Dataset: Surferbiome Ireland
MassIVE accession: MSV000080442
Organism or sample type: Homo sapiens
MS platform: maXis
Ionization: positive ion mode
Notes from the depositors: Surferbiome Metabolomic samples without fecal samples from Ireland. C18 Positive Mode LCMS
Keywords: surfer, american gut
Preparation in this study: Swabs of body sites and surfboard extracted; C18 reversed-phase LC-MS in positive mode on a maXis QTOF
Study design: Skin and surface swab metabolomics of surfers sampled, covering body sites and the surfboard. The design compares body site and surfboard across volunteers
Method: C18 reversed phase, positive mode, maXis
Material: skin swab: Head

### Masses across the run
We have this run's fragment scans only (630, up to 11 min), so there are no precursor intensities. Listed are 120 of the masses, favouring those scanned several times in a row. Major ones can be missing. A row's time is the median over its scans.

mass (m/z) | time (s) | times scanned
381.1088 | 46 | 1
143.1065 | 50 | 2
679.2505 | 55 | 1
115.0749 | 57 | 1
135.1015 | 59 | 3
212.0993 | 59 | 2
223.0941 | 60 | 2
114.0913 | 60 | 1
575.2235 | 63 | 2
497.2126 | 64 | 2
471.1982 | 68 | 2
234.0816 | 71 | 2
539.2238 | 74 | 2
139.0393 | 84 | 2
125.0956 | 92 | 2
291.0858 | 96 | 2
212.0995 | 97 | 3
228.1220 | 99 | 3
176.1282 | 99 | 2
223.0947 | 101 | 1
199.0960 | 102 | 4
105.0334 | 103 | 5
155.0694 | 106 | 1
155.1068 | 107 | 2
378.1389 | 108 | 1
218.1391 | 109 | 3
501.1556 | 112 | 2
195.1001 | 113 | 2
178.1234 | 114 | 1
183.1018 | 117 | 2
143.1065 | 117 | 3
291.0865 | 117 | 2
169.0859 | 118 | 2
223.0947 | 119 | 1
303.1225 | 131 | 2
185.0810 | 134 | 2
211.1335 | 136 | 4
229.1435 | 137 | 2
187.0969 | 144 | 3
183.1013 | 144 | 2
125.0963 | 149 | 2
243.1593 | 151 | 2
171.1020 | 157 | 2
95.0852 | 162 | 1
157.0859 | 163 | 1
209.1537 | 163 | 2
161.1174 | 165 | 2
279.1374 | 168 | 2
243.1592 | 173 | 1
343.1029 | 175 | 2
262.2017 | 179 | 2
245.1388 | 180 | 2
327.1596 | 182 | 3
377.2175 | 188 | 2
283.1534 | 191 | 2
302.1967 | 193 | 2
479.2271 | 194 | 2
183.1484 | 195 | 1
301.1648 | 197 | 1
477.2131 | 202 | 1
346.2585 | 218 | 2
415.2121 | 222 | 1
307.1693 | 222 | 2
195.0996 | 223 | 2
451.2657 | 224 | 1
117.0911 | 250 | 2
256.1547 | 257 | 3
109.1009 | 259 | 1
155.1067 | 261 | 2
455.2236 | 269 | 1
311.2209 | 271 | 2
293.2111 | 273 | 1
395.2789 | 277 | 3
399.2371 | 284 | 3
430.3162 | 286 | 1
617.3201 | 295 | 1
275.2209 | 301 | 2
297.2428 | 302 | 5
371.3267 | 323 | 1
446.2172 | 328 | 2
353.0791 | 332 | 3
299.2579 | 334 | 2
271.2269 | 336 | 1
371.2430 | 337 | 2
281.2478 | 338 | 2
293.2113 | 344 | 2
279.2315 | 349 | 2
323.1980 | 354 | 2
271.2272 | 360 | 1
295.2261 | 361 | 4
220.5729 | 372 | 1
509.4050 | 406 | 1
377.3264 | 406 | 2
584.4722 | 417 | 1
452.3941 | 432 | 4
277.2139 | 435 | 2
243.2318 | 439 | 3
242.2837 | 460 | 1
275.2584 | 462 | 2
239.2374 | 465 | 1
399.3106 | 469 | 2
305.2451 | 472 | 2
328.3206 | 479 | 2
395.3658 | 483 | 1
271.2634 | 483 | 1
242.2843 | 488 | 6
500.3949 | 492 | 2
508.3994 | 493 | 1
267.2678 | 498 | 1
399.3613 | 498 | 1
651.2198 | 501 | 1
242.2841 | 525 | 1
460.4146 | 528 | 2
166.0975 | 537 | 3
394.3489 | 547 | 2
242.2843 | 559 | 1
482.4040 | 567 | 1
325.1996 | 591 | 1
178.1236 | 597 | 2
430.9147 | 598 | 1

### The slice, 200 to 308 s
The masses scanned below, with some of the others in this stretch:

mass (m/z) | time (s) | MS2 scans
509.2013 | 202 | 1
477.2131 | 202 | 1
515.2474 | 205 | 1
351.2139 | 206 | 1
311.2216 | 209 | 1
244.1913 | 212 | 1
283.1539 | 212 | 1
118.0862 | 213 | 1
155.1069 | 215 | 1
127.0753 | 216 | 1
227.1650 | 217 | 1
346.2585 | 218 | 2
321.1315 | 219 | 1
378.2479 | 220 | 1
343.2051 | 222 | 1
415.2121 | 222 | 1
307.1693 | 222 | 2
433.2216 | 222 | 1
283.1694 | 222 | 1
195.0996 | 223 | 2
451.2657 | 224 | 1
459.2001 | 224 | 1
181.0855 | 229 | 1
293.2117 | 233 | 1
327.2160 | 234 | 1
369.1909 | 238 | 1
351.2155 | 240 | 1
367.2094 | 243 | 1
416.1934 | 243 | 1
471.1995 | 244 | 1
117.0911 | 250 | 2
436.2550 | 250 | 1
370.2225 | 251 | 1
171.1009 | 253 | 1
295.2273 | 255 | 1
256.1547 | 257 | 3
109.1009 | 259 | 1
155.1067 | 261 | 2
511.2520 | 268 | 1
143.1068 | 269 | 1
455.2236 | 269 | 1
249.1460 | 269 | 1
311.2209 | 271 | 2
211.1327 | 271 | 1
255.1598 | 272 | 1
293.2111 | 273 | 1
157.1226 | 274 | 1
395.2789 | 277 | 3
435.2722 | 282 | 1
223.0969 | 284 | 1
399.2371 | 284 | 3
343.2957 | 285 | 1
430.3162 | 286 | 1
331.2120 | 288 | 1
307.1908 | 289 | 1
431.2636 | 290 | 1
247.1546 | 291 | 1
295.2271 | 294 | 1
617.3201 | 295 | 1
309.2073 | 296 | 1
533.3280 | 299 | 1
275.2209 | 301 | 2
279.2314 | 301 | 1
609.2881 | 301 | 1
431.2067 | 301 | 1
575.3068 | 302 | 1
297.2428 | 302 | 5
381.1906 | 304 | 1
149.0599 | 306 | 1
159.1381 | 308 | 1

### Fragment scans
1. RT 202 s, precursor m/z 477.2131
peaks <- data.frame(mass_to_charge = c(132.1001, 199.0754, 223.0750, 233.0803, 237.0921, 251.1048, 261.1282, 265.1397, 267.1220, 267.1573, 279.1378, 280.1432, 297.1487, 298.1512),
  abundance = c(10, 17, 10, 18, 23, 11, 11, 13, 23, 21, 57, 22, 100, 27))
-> Likely formula C25H32O9 ([M+H]+, ion C25H33O9+). (p = 0.96).
Assigned peaks:
  297.1487: C19H21O3+
  279.1378: C19H19O2+
  267.1220: C14H19O5+
  261.1282: C19H17O+
  237.0921: C16H13O2+
  233.0803: C13H13O4+
  223.0750: C15H11O2+
  199.0754: C13H11O2+

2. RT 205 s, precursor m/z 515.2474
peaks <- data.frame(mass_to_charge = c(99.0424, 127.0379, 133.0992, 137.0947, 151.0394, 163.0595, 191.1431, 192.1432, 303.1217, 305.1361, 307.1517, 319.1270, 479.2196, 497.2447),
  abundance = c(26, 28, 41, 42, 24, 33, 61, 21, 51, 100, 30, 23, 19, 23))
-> No confident match or formula.

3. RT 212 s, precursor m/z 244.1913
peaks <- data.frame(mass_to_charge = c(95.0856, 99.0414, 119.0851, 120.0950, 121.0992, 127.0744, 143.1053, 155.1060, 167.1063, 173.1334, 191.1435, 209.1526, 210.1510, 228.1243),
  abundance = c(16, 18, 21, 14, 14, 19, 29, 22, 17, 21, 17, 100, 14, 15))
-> Ion formula probably C13H26NO3+. Much of the strong signal is not assigned to this ion.

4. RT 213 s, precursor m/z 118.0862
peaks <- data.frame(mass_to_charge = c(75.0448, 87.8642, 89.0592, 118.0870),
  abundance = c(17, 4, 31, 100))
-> Composition C5H12NO2+; not identified further. (p = 0.92).
Assigned peaks:
  118.0870: C5H12NO2+ precursor
  89.0592: C4H9O2+ (loss of CH3N)
  75.0448: C3H7O2+ (loss of C2H5N)

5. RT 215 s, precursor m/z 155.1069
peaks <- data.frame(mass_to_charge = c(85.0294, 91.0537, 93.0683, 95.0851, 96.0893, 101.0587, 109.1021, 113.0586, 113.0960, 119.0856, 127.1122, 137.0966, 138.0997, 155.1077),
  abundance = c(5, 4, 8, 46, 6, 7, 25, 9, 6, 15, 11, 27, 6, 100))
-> Composition C9H15O2+; not identified further. (p = 1.00).
Assigned peaks:
  155.1077: C9H15O2+ precursor
  137.0966: C9H13O+ (loss of H2O)
  127.1122: C8H15O+ (loss of CO)
  119.0856: C9H11+ (loss of 2 H2O)
  113.0960: C7H13O+ (loss of C2H2O)
  109.1021: C8H13+ (loss of CH2O2)
  101.0587: C5H9O2+ (loss of C4H6)
  95.0851: C7H11+ (loss of C2H4O2)
  91.0537: C7H7+
  85.0294: C4H5O2+ (loss of C5H10)

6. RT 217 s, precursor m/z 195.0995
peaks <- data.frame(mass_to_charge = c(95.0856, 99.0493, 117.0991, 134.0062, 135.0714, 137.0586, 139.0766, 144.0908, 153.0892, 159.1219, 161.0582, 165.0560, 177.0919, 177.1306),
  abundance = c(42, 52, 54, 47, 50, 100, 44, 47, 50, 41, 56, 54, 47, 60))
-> Mass differences fit HCl to 159.1219, C2H2O to 153.0892. By mass alone: 95.0856 C7H11+.

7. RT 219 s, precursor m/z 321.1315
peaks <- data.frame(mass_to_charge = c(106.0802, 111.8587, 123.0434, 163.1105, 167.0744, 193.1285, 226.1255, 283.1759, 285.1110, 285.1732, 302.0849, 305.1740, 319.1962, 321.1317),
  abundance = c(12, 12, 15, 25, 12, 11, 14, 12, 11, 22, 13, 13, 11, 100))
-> Ion formula probably C15H22NaO6+.

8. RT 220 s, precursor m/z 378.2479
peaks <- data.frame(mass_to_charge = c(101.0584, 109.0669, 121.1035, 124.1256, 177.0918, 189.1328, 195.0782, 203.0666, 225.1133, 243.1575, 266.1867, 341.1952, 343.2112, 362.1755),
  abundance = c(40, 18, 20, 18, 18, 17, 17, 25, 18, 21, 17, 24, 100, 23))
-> Mass differences fit H2O + NH3 to 343.2112.

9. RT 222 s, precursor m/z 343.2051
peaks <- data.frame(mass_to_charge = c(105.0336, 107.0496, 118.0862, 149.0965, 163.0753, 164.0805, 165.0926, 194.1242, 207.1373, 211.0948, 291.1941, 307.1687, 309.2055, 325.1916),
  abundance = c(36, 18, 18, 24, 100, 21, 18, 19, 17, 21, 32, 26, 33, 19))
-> By mass alone: 149.0965 C10H13O+, 118.0862 C5H12NO2+, 107.0496 C7H7O+.

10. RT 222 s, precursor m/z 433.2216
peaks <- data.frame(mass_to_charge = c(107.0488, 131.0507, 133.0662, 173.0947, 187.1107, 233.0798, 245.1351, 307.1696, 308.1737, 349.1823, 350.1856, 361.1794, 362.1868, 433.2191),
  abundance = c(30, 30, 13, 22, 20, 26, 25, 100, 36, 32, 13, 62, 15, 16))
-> Likely formula C24H32O7 ([M+H]+, ion C24H33O7+). A better scan would help confirm this. (p = 0.77).
Assigned peaks:
  433.2191: C24H33O7+ precursor
  362.1868: C24H26O3+•
  361.1794: C24H25O3+
  307.1696: C21H23O2+
  233.0798: C13H13O4+
  187.1107: C13H15O+
  107.0488: C7H7O+

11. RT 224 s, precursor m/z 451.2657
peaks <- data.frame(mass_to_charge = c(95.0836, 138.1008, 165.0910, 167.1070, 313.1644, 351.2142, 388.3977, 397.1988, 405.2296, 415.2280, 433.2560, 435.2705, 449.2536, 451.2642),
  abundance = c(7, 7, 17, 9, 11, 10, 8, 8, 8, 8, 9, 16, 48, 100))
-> Mass differences fit H2O to 433.2560.

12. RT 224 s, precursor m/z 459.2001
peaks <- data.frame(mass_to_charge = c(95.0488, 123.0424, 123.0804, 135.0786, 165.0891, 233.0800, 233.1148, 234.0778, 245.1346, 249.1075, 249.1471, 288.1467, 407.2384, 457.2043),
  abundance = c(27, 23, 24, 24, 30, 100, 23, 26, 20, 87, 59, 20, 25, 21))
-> Unassigned.

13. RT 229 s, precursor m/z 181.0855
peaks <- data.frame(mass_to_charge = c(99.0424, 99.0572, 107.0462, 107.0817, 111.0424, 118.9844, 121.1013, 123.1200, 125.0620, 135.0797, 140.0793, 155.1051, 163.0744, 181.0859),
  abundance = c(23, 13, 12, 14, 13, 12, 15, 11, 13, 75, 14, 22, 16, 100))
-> Composition C10H13O3+; not identified further.

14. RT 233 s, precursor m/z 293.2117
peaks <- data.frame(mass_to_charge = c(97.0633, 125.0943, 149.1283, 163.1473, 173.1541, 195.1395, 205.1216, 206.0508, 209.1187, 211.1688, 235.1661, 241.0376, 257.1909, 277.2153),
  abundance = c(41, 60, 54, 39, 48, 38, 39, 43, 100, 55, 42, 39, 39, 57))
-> Composition C18H29O3+; not identified further.

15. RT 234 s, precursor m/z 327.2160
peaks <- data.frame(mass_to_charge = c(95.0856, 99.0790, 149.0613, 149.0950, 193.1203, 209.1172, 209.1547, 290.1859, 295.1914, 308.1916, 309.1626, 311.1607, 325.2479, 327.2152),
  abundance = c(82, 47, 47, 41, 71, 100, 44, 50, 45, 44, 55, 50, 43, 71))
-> Ion formula probably C18H31O5+. A better scan would help confirm this. Much of the strong signal is not assigned to this ion.

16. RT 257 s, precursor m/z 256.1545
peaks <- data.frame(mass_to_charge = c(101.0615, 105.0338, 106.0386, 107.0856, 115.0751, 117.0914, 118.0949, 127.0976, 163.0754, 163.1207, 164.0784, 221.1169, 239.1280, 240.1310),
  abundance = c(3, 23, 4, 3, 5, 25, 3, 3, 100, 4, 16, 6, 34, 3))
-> Likely formula C13H18O4 ([M+NH4]+, ion C13H22NO4+). (p = 0.95). Class: Benzene and substituted derivatives.
Assigned peaks:
  239.1280: C13H19O4+ (loss of NH3)
  221.1169: C13H17O3+ (loss of H2O + NH3)
  163.0754: C10H11O2+
  117.0914: C6H13O2+
  115.0751: C6H11O2+
  105.0338: C7H5O+

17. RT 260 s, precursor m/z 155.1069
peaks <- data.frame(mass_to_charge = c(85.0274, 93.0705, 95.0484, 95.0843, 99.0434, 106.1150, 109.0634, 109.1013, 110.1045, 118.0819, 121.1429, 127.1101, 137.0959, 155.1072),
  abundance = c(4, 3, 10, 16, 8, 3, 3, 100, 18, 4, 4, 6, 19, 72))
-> Likely formula C9H14O2 ([M+H]+, ion C9H15O2+). (p = 0.96).
Structure candidates for C9H14O2 [M+H]+, most likely first:
  2-nonen-4-olide, CCCCCC1C=CC(=O)O1: 0.43
  2-butan-2-yl-2,3-dihydropyran-6-one, CCC(C)C1CC=CC(=O)O1: 0.05
  2-butyl-3-methyl-2H-furan-5-one, CCCCC1OC(=O)C=C1C: 0.03
  something else: 0.49
Assigned peaks:
  155.1072: C9H15O2+ precursor
  137.0959: C9H13O+ (loss of H2O)
  109.1013: C8H13+ (loss of CH2O2)
  99.0434: C5H7O2+ (loss of C4H8)
  95.0484: C6H7O+ (loss of C3H8O)

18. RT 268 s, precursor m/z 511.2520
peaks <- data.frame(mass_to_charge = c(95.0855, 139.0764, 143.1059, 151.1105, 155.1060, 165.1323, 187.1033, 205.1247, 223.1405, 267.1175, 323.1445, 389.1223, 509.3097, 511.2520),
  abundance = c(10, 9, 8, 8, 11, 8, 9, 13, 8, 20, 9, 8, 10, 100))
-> Ion formula probably C24H40NaO10+. Another ion of the same compound would help confirm this.

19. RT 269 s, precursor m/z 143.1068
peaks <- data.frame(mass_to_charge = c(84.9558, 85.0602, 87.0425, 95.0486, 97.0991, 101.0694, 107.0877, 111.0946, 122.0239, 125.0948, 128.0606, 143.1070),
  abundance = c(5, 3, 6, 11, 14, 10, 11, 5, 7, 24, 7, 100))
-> Likely formula C8H14O2 ([M+H]+, ion C8H15O2+).

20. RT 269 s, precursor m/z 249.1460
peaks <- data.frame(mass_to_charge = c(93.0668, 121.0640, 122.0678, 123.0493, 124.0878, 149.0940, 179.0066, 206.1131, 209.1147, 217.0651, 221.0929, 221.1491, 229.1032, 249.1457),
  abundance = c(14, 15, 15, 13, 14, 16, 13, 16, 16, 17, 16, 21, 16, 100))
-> Ion formula probably C13H22NaO3+. Another ion of the same compound would help confirm this.

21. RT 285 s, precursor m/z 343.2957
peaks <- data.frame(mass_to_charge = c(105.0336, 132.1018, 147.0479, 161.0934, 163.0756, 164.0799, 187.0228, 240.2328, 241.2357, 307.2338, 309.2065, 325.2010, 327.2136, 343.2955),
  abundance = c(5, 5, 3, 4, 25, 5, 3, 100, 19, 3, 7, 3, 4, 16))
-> Composition C19H39N2O3+; not identified further. (p = 0.98). Class: Carboxylic acids and derivatives. A better scan would help confirm this.
Assigned peaks:
  343.2955: C19H39N2O3+ precursor
  240.2328: C15H30NO+
  163.0756: C10H11O2+
  132.1018: C6H14NO2+
  105.0336: C7H5O+

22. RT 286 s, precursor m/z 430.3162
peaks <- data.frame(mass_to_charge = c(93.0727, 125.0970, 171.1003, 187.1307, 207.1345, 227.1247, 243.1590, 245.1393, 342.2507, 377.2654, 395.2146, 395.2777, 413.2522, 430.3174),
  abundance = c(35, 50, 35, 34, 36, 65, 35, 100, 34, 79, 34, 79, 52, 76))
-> Mass differences fit H2O + NH3 to 395.2777. By mass alone: 125.0970 C8H13O+.

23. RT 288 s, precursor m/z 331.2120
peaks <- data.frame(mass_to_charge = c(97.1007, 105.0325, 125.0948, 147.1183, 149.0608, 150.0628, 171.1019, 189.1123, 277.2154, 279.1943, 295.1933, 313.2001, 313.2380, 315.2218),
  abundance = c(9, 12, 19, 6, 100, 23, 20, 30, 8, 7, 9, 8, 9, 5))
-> Ion formula probably C17H31O6+. Another ion of the same compound would help confirm this.

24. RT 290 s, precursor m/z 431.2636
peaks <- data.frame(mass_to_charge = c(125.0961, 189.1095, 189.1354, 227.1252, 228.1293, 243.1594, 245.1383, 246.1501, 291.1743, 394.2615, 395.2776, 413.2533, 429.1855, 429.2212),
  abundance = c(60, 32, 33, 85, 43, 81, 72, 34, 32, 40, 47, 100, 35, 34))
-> Mass differences fit H2O to 413.2533.

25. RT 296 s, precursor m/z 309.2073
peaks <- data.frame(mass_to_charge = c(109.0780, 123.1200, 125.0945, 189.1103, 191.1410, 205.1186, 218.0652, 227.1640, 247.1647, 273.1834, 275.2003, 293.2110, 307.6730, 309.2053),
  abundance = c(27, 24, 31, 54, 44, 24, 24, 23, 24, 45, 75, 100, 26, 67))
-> Ion formula probably C18H29O4+. Much of the strong signal is not assigned to this ion.

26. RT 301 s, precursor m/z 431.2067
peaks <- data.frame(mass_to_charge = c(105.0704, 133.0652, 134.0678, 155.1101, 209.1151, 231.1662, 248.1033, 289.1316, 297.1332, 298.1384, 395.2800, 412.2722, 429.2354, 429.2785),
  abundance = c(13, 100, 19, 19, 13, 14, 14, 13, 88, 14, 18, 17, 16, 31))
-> Ion formula probably C24H31O7+.

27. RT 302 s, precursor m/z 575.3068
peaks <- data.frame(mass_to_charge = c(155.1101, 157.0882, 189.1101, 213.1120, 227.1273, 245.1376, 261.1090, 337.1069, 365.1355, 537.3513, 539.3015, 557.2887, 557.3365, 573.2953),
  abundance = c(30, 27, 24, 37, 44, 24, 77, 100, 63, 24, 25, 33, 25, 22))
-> Composition C28H47O12+; not identified further. A better scan would help confirm this. Much of the strong signal is not assigned to this ion.

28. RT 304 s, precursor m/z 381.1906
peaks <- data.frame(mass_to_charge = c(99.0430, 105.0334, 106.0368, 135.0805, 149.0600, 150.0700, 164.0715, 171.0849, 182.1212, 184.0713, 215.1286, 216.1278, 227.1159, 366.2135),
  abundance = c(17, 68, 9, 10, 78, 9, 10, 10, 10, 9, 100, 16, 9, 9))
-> Ion formula probably C20H29O7+. (p = 0.54).
Assigned peaks:
  215.1286: C11H19O4+
  149.0600: C9H9O2+
  135.0805: C9H11O+
  105.0334: C7H5O+
  99.0430: C5H7O2+

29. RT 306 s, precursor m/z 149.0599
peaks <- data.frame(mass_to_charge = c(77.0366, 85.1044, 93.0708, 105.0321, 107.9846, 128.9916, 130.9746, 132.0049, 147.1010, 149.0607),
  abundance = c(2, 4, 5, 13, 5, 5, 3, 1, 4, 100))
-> Likely formula C9H8O2 ([M+H]+, ion C9H9O2+).

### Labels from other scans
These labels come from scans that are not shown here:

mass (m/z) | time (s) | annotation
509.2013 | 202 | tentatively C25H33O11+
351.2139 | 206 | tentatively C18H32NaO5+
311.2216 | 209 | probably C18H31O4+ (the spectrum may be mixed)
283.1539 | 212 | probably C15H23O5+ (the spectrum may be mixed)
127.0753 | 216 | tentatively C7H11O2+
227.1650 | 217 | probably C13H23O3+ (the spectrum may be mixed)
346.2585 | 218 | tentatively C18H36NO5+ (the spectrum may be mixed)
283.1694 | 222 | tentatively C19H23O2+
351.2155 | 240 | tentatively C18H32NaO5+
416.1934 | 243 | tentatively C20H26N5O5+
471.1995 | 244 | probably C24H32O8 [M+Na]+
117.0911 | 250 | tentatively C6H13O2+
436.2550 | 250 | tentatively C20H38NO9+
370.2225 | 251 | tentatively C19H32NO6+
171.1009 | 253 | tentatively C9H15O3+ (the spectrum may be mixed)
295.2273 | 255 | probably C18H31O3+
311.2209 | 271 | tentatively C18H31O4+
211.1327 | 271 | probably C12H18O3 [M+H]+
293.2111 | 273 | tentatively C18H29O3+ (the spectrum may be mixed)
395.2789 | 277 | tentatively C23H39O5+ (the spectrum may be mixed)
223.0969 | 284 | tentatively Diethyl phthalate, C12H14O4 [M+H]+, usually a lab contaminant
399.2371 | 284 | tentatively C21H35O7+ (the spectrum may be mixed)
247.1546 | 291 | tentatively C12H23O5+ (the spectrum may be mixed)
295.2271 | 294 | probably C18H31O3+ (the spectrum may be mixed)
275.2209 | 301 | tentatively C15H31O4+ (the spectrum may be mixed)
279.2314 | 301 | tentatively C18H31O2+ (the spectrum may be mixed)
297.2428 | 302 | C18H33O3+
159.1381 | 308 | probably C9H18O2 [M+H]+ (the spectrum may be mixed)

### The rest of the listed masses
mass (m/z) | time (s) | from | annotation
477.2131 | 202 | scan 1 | probably C25H32O9 [M+H]+
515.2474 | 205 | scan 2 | unlabelled
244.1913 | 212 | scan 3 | tentatively C13H26NO3+ (the spectrum may be mixed)
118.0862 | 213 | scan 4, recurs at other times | C5H12NO2+ (perhaps background, or a peak's tail)
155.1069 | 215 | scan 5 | C9H15O2+
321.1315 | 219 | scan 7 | tentatively C15H22NaO6+
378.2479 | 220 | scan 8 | unlabelled
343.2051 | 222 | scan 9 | unlabelled
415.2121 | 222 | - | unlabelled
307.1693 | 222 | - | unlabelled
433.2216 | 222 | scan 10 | probably C24H32O7 [M+H]+
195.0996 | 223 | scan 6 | unlabelled
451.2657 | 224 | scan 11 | unlabelled
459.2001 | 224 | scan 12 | unlabelled
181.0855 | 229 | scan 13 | probably C10H13O3+
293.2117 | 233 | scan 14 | probably C18H29O3+
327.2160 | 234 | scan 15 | tentatively C18H31O5+ (the spectrum may be mixed)
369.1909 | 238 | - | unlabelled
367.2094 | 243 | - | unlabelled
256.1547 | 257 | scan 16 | probably C13H18O4 [M+NH4]+
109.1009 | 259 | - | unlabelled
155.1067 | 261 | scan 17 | probably C9H14O2 [M+H]+
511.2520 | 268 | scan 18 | tentatively C24H40NaO10+
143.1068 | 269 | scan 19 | probably C8H14O2 [M+H]+
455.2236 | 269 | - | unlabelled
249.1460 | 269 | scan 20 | tentatively C13H22NaO3+
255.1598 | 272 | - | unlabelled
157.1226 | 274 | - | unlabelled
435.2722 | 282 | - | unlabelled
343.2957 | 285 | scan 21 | probably C19H39N2O3+
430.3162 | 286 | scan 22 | unlabelled
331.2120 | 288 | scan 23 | tentatively C17H31O6+
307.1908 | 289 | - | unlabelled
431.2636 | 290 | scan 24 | unlabelled
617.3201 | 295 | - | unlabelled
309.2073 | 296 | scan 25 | tentatively C18H29O4+ (the spectrum may be mixed)
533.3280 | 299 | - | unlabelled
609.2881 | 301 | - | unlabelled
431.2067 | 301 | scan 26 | tentatively C24H31O7+
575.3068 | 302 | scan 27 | probably C28H47O12+ (the spectrum may be mixed)
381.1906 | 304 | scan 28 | tentatively C20H29O7+
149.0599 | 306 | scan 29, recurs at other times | probably C9H8O2 [M+H]+ (perhaps background, or a peak's tail)